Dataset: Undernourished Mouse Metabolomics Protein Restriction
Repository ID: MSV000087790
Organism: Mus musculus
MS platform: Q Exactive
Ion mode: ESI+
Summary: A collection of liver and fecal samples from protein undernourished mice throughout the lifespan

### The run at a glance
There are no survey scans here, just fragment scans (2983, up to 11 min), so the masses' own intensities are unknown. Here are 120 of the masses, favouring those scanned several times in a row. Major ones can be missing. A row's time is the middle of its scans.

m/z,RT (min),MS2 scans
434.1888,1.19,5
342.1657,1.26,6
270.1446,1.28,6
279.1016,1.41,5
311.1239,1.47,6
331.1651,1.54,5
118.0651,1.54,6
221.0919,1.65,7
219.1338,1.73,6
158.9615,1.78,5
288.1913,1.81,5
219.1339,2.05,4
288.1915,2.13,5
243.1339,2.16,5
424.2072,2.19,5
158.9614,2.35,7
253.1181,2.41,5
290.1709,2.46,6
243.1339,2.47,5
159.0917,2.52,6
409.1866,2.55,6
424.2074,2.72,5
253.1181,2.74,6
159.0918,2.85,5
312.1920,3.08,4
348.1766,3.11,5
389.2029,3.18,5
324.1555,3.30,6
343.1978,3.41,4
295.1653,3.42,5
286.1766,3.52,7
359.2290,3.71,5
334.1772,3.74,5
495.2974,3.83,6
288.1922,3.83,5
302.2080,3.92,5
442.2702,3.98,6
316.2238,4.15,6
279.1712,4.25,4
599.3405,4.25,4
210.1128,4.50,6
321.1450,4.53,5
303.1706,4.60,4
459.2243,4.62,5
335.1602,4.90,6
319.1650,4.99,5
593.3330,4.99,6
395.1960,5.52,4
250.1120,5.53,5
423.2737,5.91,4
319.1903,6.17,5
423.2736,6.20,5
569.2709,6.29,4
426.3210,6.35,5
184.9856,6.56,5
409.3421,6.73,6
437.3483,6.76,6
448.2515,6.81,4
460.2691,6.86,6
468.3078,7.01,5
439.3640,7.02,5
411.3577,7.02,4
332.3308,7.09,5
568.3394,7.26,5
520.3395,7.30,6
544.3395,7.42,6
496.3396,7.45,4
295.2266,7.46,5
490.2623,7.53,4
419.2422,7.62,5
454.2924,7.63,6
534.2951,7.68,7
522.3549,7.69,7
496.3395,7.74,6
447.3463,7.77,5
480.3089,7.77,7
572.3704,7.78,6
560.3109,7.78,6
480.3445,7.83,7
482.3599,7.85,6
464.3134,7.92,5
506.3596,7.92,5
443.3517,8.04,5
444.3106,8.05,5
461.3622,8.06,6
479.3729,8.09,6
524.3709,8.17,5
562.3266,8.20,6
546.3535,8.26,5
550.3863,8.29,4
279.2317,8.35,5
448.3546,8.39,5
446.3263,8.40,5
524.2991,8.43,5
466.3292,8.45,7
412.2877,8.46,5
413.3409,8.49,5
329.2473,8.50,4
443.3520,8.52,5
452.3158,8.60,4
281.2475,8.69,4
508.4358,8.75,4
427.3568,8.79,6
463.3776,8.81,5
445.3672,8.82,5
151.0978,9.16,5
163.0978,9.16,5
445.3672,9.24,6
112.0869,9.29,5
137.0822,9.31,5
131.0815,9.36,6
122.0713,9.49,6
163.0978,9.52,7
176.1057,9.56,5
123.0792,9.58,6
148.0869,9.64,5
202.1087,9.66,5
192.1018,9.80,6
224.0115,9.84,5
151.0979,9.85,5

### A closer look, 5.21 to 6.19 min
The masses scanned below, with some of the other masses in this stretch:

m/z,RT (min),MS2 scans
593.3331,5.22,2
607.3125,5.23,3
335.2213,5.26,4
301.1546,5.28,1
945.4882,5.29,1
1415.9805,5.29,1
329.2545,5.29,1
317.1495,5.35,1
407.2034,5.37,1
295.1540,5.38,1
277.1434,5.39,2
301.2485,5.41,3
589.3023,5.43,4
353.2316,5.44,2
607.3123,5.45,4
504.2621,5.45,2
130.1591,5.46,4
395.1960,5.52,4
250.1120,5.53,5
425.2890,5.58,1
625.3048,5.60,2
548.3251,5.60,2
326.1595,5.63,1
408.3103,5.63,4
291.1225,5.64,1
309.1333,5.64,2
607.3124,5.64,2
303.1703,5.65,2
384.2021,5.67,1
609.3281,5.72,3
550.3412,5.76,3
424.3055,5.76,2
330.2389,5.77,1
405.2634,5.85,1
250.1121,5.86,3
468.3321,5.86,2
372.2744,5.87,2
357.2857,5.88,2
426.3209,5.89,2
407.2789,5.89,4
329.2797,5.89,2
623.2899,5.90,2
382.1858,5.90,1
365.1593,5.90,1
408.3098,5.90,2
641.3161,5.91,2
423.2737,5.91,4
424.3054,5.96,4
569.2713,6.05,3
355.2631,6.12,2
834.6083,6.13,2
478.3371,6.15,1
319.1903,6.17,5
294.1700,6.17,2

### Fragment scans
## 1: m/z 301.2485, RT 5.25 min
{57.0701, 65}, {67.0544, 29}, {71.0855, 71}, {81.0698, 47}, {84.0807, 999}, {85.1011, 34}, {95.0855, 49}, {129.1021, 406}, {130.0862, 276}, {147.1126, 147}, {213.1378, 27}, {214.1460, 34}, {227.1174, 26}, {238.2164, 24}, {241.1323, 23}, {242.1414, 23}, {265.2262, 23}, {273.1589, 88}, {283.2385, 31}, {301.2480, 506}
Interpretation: Likely formula C16H32N2O3 ([M+H]+, ion C16H33N2O3+). (p = 0.99). Class: Carboxylic acids and derivatives.
Peak assignments: 57.0701 C4H9+; 71.0855 C5H11+; 81.0698 C6H9+; 84.0807 C5H10N+; 95.0855 C7H11+; 129.1021 C6H13N2O+; 130.0862 C6H12NO2+; 147.1126 C6H15N2O2+; 301.2480 precursor

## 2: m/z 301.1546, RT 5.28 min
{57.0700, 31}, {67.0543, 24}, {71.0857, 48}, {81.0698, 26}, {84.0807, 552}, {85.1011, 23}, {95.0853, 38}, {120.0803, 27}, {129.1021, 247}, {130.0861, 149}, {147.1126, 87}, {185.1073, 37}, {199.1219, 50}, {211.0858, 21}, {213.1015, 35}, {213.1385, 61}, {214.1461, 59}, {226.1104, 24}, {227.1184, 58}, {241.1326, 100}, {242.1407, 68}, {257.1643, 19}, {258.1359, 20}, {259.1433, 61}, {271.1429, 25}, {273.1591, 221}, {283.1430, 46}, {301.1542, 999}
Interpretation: The ion is C17H21N2O3+. (p = 0.99).
Peak assignments: 57.0700 C4H9+; 67.0543 C5H7+; 71.0857 C5H11+; 81.0698 C6H9+; 84.0807 C5H10N+; 85.1011 C6H13+; 95.0853 C7H11+; 120.0803 C8H10N+; 129.1021 C6H13N2O+; 130.0861 C6H12NO2+; 147.1126 C6H15N2O2+; 185.1073 C12H13N2+; 199.1219 C13H15N2+; 213.1015 C13H13N2O+; 213.1385 C14H17N2+; 214.1461 C14H18N2+•; 227.1184 C14H15N2O+; 241.1326 C15H17N2O+; 242.1407 C15H18N2O+•; 259.1433 C15H19N2O2+; 271.1429 C16H19N2O2+; 273.1591 C16H21N2O2+; 283.1430 C17H19N2O2+; 301.1542 precursor
Chance of each structure for C17H20N2O3 [M+H]+: C=CC1=C(C)C(=O)NC1=Cc1[nH]c(C)c(CCC(=O)O)c1C (12%); C=CC1=C(C)C(=Cc2[nH]c(C)c(CCC(=O)O)c2C)NC1=O (4%); none of these (84%)

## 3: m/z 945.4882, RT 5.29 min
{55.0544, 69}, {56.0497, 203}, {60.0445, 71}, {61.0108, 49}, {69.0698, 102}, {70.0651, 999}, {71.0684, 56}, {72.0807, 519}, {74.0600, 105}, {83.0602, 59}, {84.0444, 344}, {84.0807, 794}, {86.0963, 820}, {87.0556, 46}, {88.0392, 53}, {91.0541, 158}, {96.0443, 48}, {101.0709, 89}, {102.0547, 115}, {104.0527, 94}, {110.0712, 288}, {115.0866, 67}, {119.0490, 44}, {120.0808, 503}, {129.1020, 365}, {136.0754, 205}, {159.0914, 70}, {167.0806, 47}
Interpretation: By mass alone: 159.0914 C10H11N2+, 136.0754 C8H10NO+, 129.1020 C6H13N2O+, 120.0808 C8H10N+, 115.0866 C5H11N2O+, 110.0712 C5H8N3+, 102.0547 C4H8NO2+, 101.0709 C4H9N2O+, 91.0541 C7H7+, 88.0392 C3H6NO2+, 86.0963 C5H12N+, 84.0807 C5H10N+, 84.0444 C4H6NO+, 83.0602 C4H7N2+, 74.0600 C3H8NO+, 72.0807 C4H10N+, 70.0651 C4H8N+, 69.0698 C5H9+, 60.0445 C2H6NO+, 56.0497 C3H6N+, 55.0544 C4H7+.

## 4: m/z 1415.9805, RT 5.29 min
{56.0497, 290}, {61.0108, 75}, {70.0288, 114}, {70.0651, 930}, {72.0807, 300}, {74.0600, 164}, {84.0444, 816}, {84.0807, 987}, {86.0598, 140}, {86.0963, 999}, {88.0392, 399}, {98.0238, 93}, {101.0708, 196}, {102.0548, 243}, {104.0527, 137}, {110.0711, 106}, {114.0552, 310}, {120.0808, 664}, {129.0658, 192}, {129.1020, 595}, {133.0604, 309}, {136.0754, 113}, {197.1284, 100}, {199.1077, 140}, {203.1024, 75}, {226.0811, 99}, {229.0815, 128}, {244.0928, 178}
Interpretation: By mass alone: 136.0754 C8H10NO+, 129.1020 C6H13N2O+, 129.0658 C5H9N2O2+, 120.0808 C8H10N+, 114.0552 C5H8NO2+, 110.0711 C5H8N3+, 102.0548 C4H8NO2+, 101.0708 C4H9N2O+, 98.0238 C4H4NO2+, 88.0392 C3H6NO2+, 86.0963 C5H12N+, 86.0598 C4H8NO+, 84.0807 C5H10N+, 84.0444 C4H6NO+, 74.0600 C3H8NO+, 72.0807 C4H10N+, 70.0651 C4H8N+, 70.0288 C3H4NO+, 56.0497 C3H6N+.

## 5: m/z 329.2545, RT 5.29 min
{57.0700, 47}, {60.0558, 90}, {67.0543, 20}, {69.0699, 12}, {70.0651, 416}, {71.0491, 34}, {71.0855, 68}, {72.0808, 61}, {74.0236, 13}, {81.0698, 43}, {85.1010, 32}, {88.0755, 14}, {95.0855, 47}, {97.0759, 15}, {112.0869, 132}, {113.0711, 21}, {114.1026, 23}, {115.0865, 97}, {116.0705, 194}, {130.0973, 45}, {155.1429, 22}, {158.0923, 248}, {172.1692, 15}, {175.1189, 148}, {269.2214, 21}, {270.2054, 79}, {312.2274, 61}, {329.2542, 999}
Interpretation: C10:0 N-Acyl Arginine, C16H32N4O3, [M+H]+, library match (level 2). SMILES CCCCCCCCCC(=O)NC(CCCN=C(N)N)C(=O)O.
Peak assignments: 57.0700 C4H9+ (piece *CCCC); 67.0543 C5H7+; 69.0699 C5H9+; 70.0651 C4H8N+; 71.0491 C4H7O+; 71.0855 C5H11+ (piece *CCCCC); 72.0808 C4H10N+; 74.0236 C2H4NO2+; 81.0698 C6H9+; 85.1010 C6H13+ (piece *CCCCCC); 88.0755 C4H10NO+; 95.0855 C7H11+; 97.0759 C5H9N2+; 112.0869 C5H10N3+; 113.0711 C5H9N2O+; 114.1026 C5H12N3+; 115.0865 C5H11N2O+; 116.0705 C5H10NO2+; 130.0973 C5H12N3O+; 155.1429 C10H19O+ (piece *C(=O)CCCCCCCCC); 158.0923 C6H12N3O2+ (piece *C(CCCN=C(N)N)C(=O)O); 172.1692 C10H22NO+ (piece *NC(=O)CCCCCCCCC); 175.1189 C6H15N4O2+ (piece *NC(CCCN=C(N)N)C(=O)O); 269.2214 C15H29N2O2+; 270.2054 C15H28NO3+ (piece *CCCC(NC(=O)CCCCCCCCC)C(=O)O); 312.2274 C16H30N3O3+; 329.2542 precursor

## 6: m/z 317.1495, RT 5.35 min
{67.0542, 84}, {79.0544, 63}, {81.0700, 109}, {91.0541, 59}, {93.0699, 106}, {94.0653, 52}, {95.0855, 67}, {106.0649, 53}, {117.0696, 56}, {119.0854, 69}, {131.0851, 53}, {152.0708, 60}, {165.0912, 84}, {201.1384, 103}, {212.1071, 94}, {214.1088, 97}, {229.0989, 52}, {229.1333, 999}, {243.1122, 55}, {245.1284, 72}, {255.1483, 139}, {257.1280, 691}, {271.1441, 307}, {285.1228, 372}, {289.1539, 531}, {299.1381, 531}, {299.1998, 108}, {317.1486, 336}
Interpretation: Likely formula C17H20N2O4 ([M+H]+, ion C17H21N2O4+). (p = 0.81). Class: Tetrapyrroles and derivatives.
Peak assignments: 67.0542 C5H7+; 79.0544 C6H7+; 81.0700 C6H9+; 91.0541 C7H7+; 93.0699 C7H9+; 94.0653 C6H8N+; 95.0855 C7H11+; 106.0649 C7H8N+; 117.0696 C9H9+; 119.0854 C9H11+; 131.0851 C10H11+; 152.0708 C8H10NO2+; 165.0912 C10H13O2+; 201.1384 C13H17N2+; 212.1071 C14H14NO+; 229.1333 C14H17N2O+; 243.1122 C14H15N2O2+; 245.1284 C14H17N2O2+; 255.1483 C16H19N2O+; 257.1280 C15H17N2O2+; 271.1441 C16H19N2O2+; 285.1228 C16H17N2O3+; 289.1539 C16H21N2O3+; 299.1381 C17H19N2O3+; 317.1486 precursor
Chance of each structure for C17H20N2O4 [M+H]+: CCC1=C(C)C(=O)NC1=Cc1[nH]c(C=O)c(CCC(=O)O)c1C (in silico) (11%); CCC1=C(C)C(=Cc2[nH]c(C=O)c(CCC(=O)O)c2C)NC1=O (in silico) (5%); none of these (84%)

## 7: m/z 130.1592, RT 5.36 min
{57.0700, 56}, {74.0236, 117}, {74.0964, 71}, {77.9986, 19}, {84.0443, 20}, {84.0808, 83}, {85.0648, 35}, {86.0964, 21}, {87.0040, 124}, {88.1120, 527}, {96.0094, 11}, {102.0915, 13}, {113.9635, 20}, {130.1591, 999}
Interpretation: The ion is C8H20N+. (p = 1.00). Class: Organonitrogen compounds.
Peak assignments: 57.0700 C4H9+; 74.0964 C4H12N+; 86.0964 C5H12N+; 88.1120 C5H14N+; 130.1591 precursor

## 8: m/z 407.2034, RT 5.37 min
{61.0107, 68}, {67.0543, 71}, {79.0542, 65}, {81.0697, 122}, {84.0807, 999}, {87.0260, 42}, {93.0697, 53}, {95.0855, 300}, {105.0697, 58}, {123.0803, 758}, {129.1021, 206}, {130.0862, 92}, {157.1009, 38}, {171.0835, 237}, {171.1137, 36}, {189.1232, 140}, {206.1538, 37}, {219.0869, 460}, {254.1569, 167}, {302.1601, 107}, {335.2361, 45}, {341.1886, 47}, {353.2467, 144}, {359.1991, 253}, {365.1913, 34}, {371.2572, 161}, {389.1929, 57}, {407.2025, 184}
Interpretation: Likely formula C18H34N2O4S2 ([M+H]+, ion C18H35N2O4S2+). (p = 0.92). Class: Carboxylic acids and derivatives.
Peak assignments: 61.0107 C2H5S+; 67.0543 C5H7+; 79.0542 C6H7+; 81.0697 C6H9+; 84.0807 C5H10N+; 87.0260 C4H7S+; 93.0697 C7H9+; 95.0855 C7H11+; 105.0697 C8H9+; 123.0803 C8H11O+; 129.1021 C6H13N2O+; 130.0862 C6H12NO2+; 171.0835 C9H15OS+; 189.1232 C8H17N2O3+; 219.0869 C10H19OS2+; 254.1569 C14H24NOS+; 302.1601 C15H28NOS2+; 335.2361 C16H35N2O3S+; 341.1886 C17H29N2O3S+; 359.1991 C17H31N2O4S+; 389.1929 C18H33N2O3S2+; 407.2025 precursor
Chance of each structure for C18H34N2O4S2 [M+H]+: CSCCC(CCCCC(=O)NCCCCC(NC(C)=O)C(=O)O)SC (in silico) (12%); none of these (88%)

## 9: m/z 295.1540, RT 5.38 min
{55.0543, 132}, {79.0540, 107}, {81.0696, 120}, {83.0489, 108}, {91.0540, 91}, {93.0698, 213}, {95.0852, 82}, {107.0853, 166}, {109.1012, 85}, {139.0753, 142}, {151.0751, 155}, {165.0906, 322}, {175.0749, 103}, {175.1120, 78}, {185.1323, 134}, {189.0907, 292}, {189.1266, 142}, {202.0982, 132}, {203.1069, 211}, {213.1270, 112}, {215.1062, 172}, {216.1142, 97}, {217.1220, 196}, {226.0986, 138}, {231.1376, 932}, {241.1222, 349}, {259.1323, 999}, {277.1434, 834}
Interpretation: Likely formula C16H22O5 ([M+H]+, ion C16H23O5+). (p = 0.76).
Peak assignments: 55.0543 C4H7+; 79.0540 C6H7+; 81.0696 C6H9+; 83.0489 C5H7O+; 91.0540 C7H7+; 93.0698 C7H9+; 95.0852 C7H11+; 107.0853 C8H11+; 109.1012 C8H13+; 139.0753 C8H11O2+; 151.0751 C9H11O2+; 165.0906 C10H13O2+; 175.0749 C11H11O2+; 175.1120 C12H15O+; 185.1323 C14H17+; 189.0907 C12H13O2+; 189.1266 C13H17O+; 202.0982 C13H14O2+•; 203.1069 C13H15O2+; 213.1270 C15H17O+; 215.1062 C14H15O2+; 217.1220 C14H17O2+; 226.0986 C15H14O2+•; 231.1376 C15H19O2+; 241.1222 C16H17O2+; 259.1323 C16H19O3+; 277.1434 C16H21O4+
Chance of each structure for C16H22O5 [M+H]+: Tocopheronic acid, CC1=C(C)C(=O)C(CCC(C)(O)CCC(=O)O)=C(C)C1=O (48%); none of these (52%)

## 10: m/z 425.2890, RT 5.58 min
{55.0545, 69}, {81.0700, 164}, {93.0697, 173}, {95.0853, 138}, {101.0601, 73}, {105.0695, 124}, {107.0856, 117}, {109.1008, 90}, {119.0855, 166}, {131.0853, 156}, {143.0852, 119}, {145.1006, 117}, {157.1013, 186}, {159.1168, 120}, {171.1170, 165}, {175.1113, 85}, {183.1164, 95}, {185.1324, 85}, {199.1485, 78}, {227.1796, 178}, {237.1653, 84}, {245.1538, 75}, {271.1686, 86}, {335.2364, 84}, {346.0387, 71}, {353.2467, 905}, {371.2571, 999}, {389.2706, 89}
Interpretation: Likely formula C24H40O6 ([M+H]+, ion C24H41O6+). (p = 0.92). Class: Steroids and steroid derivatives.
Peak assignments: 55.0545 C4H7+; 81.0700 C6H9+; 93.0697 C7H9+; 95.0853 C7H11+; 101.0601 C5H9O2+; 105.0695 C8H9+; 107.0856 C8H11+; 109.1008 C8H13+; 119.0855 C9H11+; 131.0853 C10H11+; 143.0852 C11H11+; 145.1006 C11H13+; 157.1013 C12H13+; 159.1168 C12H15+; 171.1170 C13H15+; 175.1113 C12H15O+; 183.1164 C14H15+; 185.1324 C14H17+; 199.1485 C15H19+; 227.1796 C17H23+; 335.2364 C24H31O+; 353.2467 C24H33O2+; 371.2571 C24H35O3+
Chance of each structure for C24H40O6 [M+H]+: CC(CCC(=O)O)C1CCC2C3C(O)C(O)C4CC(O)CCC4(C)C3CC(O)C12C (17%); CC(CCC(=O)O)C1(O)CCC2C3C(O)CC4CC(O)CCC4(C)C3CC(O)C21C (12%); CC(CCC(=O)O)C1C(O)CC2C3C(O)CC4CC(O)CCC4(C)C3CC(O)C21C (8%); 1beta-Hydroxycholic acid, CC(CCC(=O)O)C1CCC2C3C(O)CC4CC(O)CC(O)C4(C)C3CC(O)C12C (8%); none of these (55%)

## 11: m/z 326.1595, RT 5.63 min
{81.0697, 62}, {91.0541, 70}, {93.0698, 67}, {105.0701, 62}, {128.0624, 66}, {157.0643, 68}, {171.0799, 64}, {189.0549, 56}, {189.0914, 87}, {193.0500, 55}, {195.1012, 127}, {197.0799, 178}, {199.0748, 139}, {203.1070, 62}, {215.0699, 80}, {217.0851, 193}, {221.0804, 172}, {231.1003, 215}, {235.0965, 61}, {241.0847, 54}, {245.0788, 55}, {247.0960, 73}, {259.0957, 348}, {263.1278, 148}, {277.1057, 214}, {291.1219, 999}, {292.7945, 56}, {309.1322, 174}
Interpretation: Likely formula C16H20O6 ([M+NH4]+, ion C16H24NO6+). (p = 0.97).
Peak assignments: 81.0697 C6H9+; 91.0541 C7H7+; 93.0698 C7H9+; 105.0701 C8H9+; 157.0643 C11H9O+; 171.0799 C12H11O+; 189.0914 C12H13O2+; 193.0500 C10H9O4+; 195.1012 C11H15O3+; 197.0799 C10H13O4+; 199.0748 C13H11O2+; 203.1070 C13H15O2+; 215.0699 C13H11O3+; 217.0851 C13H13O3+; 221.0804 C12H13O4+; 235.0965 C13H15O4+; 247.0960 C14H15O4+; 259.0957 C15H15O4+; 263.1278 C15H19O4+; 291.1219 C16H19O5+; 309.1322 C16H21O6+
Chance of each structure for C16H20O6 [M+NH4]+: COC1=C(OC)C(=O)C(CCC2(C)CCC(=O)O2)=C(C)C1=O (24%); COC1=C(OC)C(=O)C(CC=C(C)CCC(=O)O)=C(C)C1=O (8%); C=CCC1=C(C(C)(C)CC(=O)O)C(=O)C(OC)=C(OC)C1=O (8%); none of these (60%)

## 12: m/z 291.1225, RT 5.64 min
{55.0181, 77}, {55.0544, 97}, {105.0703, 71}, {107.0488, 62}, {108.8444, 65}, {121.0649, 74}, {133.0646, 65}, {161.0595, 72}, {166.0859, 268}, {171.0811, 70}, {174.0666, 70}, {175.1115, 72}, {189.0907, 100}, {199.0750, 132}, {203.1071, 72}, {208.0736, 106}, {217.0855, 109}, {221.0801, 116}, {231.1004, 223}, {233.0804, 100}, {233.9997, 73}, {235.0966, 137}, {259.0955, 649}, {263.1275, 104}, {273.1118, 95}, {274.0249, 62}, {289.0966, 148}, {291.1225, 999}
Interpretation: Appears at about the same time as scan 11, and together they fit one molecule, C16H20O6, as [M+NH4]+ there and [M+H-H2O]+ here. So this ion is probably C16H19O5+.
Peak assignments: 55.0181 C3H3O+; 55.0544 C4H7+; 105.0703 C8H9+; 107.0488 C7H7O+; 121.0649 C8H9O+; 133.0646 C9H9O+; 161.0595 C10H9O2+; 171.0811 C12H11O+; 174.0666 C11H10O2+•; 175.1115 C12H15O+; 189.0907 C12H13O2+; 199.0750 C13H11O2+; 203.1071 C13H15O2+; 208.0736 C11H12O4+•; 217.0855 C13H13O3+; 221.0801 C12H13O4+; 231.1004 C14H15O3+; 233.0804 C13H13O4+; 235.0966 C13H15O4+; 259.0955 C15H15O4+; 263.1275 C15H19O4+; 273.1118 C16H17O4+; 291.1225 precursor

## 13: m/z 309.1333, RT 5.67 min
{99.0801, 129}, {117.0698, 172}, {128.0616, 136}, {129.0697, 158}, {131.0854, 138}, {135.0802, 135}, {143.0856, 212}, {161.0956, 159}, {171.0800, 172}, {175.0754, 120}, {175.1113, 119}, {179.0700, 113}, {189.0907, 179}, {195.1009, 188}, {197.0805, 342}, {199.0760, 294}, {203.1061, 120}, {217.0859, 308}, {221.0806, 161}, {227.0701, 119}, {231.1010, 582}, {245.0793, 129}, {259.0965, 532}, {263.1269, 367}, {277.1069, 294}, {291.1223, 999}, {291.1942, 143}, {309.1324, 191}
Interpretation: Appears at about the same time as scan 11, and the two masses fit one molecule, C16H20O6, as [M+NH4]+ there and [M+H]+ here. So this ion is probably C16H21O6+.
Peak assignments: 99.0801 C6H11O+; 117.0698 C9H9+; 128.0616 C10H8+•; 129.0697 C10H9+; 131.0854 C10H11+; 135.0802 C9H11O+; 143.0856 C11H11+; 161.0956 C11H13O+; 171.0800 C12H11O+; 175.0754 C11H11O2+; 175.1113 C12H15O+; 179.0700 C10H11O3+; 189.0907 C12H13O2+; 195.1009 C11H15O3+; 197.0805 C10H13O4+; 199.0760 C13H11O2+; 203.1061 C13H15O2+; 217.0859 C13H13O3+; 221.0806 C12H13O4+; 227.0701 C14H11O3+; 231.1010 C14H15O3+; 259.0965 C15H15O4+; 263.1269 C15H19O4+; 277.1069 C15H17O5+; 291.1223 C16H19O5+; 309.1324 precursor

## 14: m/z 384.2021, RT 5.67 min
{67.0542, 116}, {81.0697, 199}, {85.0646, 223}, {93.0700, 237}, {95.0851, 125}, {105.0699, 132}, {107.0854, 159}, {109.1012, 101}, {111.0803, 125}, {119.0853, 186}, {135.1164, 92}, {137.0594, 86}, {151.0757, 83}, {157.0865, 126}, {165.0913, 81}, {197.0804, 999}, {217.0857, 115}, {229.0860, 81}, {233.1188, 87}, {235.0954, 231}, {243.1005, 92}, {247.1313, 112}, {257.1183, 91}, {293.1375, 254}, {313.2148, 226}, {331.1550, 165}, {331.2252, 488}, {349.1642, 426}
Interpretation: Mass differences fit H2O + NH3 to 349.1642. By mass alone: 165.0913 C10H13O2+, 151.0757 C9H11O2+, 135.1164 C10H15+, 119.0853 C9H11+, 111.0803 C7H11O+, 109.1012 C8H13+, 107.0854 C8H11+, 105.0699 C8H9+, 95.0851 C7H11+, 93.0700 C7H9+, 85.0646 C5H9O+, 81.0697 C6H9+, 67.0542 C5H7+.

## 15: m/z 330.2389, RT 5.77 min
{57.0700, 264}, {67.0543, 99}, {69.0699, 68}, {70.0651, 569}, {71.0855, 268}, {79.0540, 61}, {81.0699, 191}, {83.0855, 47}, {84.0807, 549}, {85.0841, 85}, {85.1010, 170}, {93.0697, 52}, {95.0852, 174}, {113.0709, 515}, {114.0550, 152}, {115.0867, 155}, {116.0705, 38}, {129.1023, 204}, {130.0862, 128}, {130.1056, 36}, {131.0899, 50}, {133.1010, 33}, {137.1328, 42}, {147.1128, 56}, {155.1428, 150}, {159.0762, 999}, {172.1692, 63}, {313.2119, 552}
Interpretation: Level 3: C16H31N3O4 | [M+H]+ | CCCCCCCCCC(=O)NC(CCCNC(N)=O)C(=O)O or isomer.
Peak assignments: 57.0700 C4H9+; 67.0543 C5H7+; 69.0699 C5H9+; 70.0651 C4H8N+; 71.0855 C5H11+; 81.0699 C6H9+; 83.0855 C6H11+; 85.1010 C6H13+; 95.0852 C7H11+; 113.0709 C5H9N2O+; 114.0550 C5H8NO2+; 115.0867 C5H11N2O+; 116.0705 C5H10NO2+; 137.1328 C10H17+; 155.1428 C10H19O+; 159.0762 C6H11N2O3+; 172.1692 C10H22NO+

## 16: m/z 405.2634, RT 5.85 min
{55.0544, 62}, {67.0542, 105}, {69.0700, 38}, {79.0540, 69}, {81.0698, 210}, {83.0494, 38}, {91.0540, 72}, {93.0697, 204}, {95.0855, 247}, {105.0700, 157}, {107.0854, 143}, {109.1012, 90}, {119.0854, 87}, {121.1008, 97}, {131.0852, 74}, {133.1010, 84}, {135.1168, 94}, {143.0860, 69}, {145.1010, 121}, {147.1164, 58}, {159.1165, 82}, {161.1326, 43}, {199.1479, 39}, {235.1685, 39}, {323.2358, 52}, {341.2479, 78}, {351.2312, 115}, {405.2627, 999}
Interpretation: The ion is C24H37O5+. (p = 0.99).
Peak assignments: 55.0544 C4H7+; 67.0542 C5H7+; 69.0700 C5H9+; 79.0540 C6H7+; 81.0698 C6H9+; 83.0494 C5H7O+; 91.0540 C7H7+; 93.0697 C7H9+; 95.0855 C7H11+; 105.0700 C8H9+; 107.0854 C8H11+; 109.1012 C8H13+; 119.0854 C9H11+; 121.1008 C9H13+; 131.0852 C10H11+; 133.1010 C10H13+; 135.1168 C10H15+; 143.0860 C11H11+; 145.1010 C11H13+; 147.1164 C11H15+; 159.1165 C12H15+; 161.1326 C12H17+; 199.1479 C15H19+; 235.1685 C15H23O2+; 323.2358 C23H31O+; 341.2479 C23H33O2+; 351.2312 C24H31O2+; 405.2627 precursor

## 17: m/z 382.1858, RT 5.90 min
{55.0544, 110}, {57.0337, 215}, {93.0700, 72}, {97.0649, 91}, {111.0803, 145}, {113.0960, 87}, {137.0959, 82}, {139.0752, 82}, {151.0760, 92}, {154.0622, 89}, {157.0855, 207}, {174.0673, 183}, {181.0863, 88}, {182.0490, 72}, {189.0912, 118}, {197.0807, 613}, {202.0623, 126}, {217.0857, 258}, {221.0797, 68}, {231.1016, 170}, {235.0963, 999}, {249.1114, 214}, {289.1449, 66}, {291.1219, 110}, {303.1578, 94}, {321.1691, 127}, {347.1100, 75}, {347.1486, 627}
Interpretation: Likely formula C19H24O7 ([M+NH4]+, ion C19H28NO7+). (p = 0.90).
Peak assignments: 55.0544 C4H7+; 57.0337 C3H5O+; 93.0700 C7H9+; 97.0649 C6H9O+; 111.0803 C7H11O+; 113.0960 C7H13O+; 137.0959 C9H13O+; 139.0752 C8H11O2+; 151.0760 C9H11O2+; 157.0855 C8H13O3+; 174.0673 C11H10O2+•; 181.0863 C10H13O3+; 189.0912 C12H13O2+; 197.0807 C10H13O4+; 202.0623 C12H10O3+•; 217.0857 C13H13O3+; 221.0797 C12H13O4+; 231.1016 C14H15O3+; 235.0963 C13H15O4+; 249.1114 C14H17O4+; 291.1219 C16H19O5+; 303.1578 C18H23O4+; 321.1691 C18H25O5+; 347.1486 C19H23O6+

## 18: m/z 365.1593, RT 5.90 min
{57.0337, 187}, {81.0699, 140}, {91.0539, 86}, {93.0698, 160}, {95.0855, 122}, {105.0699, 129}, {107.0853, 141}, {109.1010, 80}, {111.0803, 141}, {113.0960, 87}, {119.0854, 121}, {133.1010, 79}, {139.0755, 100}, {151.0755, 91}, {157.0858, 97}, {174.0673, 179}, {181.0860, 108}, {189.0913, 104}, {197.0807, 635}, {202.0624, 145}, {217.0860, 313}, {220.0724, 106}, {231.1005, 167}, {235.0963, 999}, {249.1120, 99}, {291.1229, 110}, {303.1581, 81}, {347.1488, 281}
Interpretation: Elutes with scan 17, and together they fit one molecule, C19H24O7, as [M+NH4]+ there and [M+H]+ here. So this ion is probably C19H25O7+.
Peak assignments: 57.0337 C3H5O+; 81.0699 C6H9+; 91.0539 C7H7+; 93.0698 C7H9+; 95.0855 C7H11+; 105.0699 C8H9+; 107.0853 C8H11+; 109.1010 C8H13+; 111.0803 C7H11O+; 113.0960 C7H13O+; 119.0854 C9H11+; 133.1010 C10H13+; 139.0755 C8H11O2+; 151.0755 C9H11O2+; 157.0858 C8H13O3+; 174.0673 C11H10O2+•; 181.0860 C10H13O3+; 189.0913 C12H13O2+; 197.0807 C10H13O4+; 202.0624 C12H10O3+•; 217.0860 C13H13O3+; 220.0724 C12H12O4+•; 231.1005 C14H15O3+; 235.0963 C13H15O4+; 249.1120 C14H17O4+; 291.1229 C16H19O5+; 303.1581 C18H23O4+; 347.1488 C19H23O6+

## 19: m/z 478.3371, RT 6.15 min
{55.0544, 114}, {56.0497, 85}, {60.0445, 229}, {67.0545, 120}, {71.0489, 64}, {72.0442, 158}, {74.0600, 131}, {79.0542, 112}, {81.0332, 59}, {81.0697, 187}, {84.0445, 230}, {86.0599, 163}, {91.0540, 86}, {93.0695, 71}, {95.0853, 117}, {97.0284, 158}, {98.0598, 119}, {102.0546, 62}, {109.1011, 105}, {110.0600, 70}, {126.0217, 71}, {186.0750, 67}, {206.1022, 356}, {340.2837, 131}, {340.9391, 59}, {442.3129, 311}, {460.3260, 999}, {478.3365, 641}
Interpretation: Mass differences fit H2O to 460.3260. By mass alone: 110.0600 C6H8NO+, 109.1011 C8H13+, 102.0546 C4H8NO2+, 98.0598 C5H8NO+, 97.0284 C5H5O2+, 95.0853 C7H11+, 93.0695 C7H9+, 91.0540 C7H7+, 86.0599 C4H8NO+, 84.0445 C4H6NO+, 81.0697 C6H9+, 81.0332 C5H5O+, 79.0542 C6H7+, 74.0600 C3H8NO+, 72.0442 C3H6NO+, 71.0489 C4H7O+, 67.0545 C5H7+, 60.0445 C2H6NO+, 56.0497 C3H6N+, 55.0544 C4H7+.

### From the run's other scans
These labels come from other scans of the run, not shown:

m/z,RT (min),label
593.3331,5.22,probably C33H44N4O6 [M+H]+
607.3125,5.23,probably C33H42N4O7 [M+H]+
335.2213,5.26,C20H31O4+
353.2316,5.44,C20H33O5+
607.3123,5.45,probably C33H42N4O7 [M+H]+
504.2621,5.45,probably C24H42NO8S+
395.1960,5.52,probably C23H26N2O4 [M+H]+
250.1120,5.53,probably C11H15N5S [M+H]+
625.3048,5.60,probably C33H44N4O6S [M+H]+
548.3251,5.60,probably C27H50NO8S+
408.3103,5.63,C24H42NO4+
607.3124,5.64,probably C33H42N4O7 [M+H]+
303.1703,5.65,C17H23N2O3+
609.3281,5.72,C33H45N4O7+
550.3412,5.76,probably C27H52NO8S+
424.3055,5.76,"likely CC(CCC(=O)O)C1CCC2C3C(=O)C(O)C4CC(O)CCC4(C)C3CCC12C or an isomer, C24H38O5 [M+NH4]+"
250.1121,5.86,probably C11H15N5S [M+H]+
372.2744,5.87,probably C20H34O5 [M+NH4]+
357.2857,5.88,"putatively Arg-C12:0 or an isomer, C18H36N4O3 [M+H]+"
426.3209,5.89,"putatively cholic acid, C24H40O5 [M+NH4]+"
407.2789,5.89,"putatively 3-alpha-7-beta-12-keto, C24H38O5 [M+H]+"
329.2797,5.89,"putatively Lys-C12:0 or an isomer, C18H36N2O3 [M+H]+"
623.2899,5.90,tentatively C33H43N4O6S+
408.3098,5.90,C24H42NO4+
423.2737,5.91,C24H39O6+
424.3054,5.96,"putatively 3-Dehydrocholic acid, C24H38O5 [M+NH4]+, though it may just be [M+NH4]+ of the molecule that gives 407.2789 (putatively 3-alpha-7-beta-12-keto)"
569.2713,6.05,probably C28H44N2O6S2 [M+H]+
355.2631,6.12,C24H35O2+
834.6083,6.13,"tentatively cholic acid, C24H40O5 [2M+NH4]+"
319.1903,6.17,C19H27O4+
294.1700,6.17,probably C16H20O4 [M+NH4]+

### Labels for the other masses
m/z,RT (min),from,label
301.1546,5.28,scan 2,C17H21N2O3+
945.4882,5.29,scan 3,unknown
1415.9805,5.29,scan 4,unknown
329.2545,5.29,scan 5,"putatively C10:0 N-Acyl Arginine, C16H32N4O3 [M+H]+"
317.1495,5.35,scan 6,probably C17H20N2O4 [M+H]+
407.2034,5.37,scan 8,probably C18H34N2O4S2 [M+H]+
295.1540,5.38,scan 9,probably C16H22O5 [M+H]+
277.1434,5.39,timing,probably [M+H-H2O]+ of the molecule that gives 295.1540 (C16H22O5)
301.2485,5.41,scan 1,probably C16H32N2O3 [M+H]+
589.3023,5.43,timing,probably [M+H-H2O]+ of the molecule that gives 607.3123 (C33H42N4O7)
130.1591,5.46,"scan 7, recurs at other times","C8H20N+ (perhaps background, or a peak's tail)"
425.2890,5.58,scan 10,probably C24H40O6 [M+H]+
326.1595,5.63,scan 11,probably C16H20O6 [M+NH4]+
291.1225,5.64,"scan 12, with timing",probably [M+H-H2O]+ of the molecule that gives 326.1595 (C16H20O6)
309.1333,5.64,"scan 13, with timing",probably [M+H]+ of the molecule that gives 326.1595 (C16H20O6)
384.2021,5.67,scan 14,unknown
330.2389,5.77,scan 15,"tentatively CCCCCCCCCC(=O)NC(CCCNC(N)=O)C(=O)O or an isomer, C16H31N3O4 [M+H]+"
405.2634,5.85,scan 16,C24H37O5+
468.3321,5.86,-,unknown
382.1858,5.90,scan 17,probably C19H24O7 [M+NH4]+
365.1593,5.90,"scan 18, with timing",probably [M+H]+ of the molecule that gives 382.1858 (C19H24O7)
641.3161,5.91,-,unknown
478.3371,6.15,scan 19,unknown

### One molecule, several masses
- At 5.38 min, 2 masses probably come from one molecule, C16H22O5: 295.1540 [M+H]+ and 277.1434 [M+H-H2O]+.
- At 5.45 min, 2 masses probably come from one molecule, C33H42N4O7: 607.3123 [M+H]+ and 589.3023 [M+H-H2O]+.
- At 5.63 min, 3 masses probably come from one molecule, C16H20O6: 326.1595 [M+NH4]+, 309.1333 [M+H]+ and 291.1225 [M+H-H2O]+.
- At 5.90 min, 2 masses probably come from one molecule, C19H24O7: 382.1858 [M+NH4]+ and 365.1593 [M+H]+.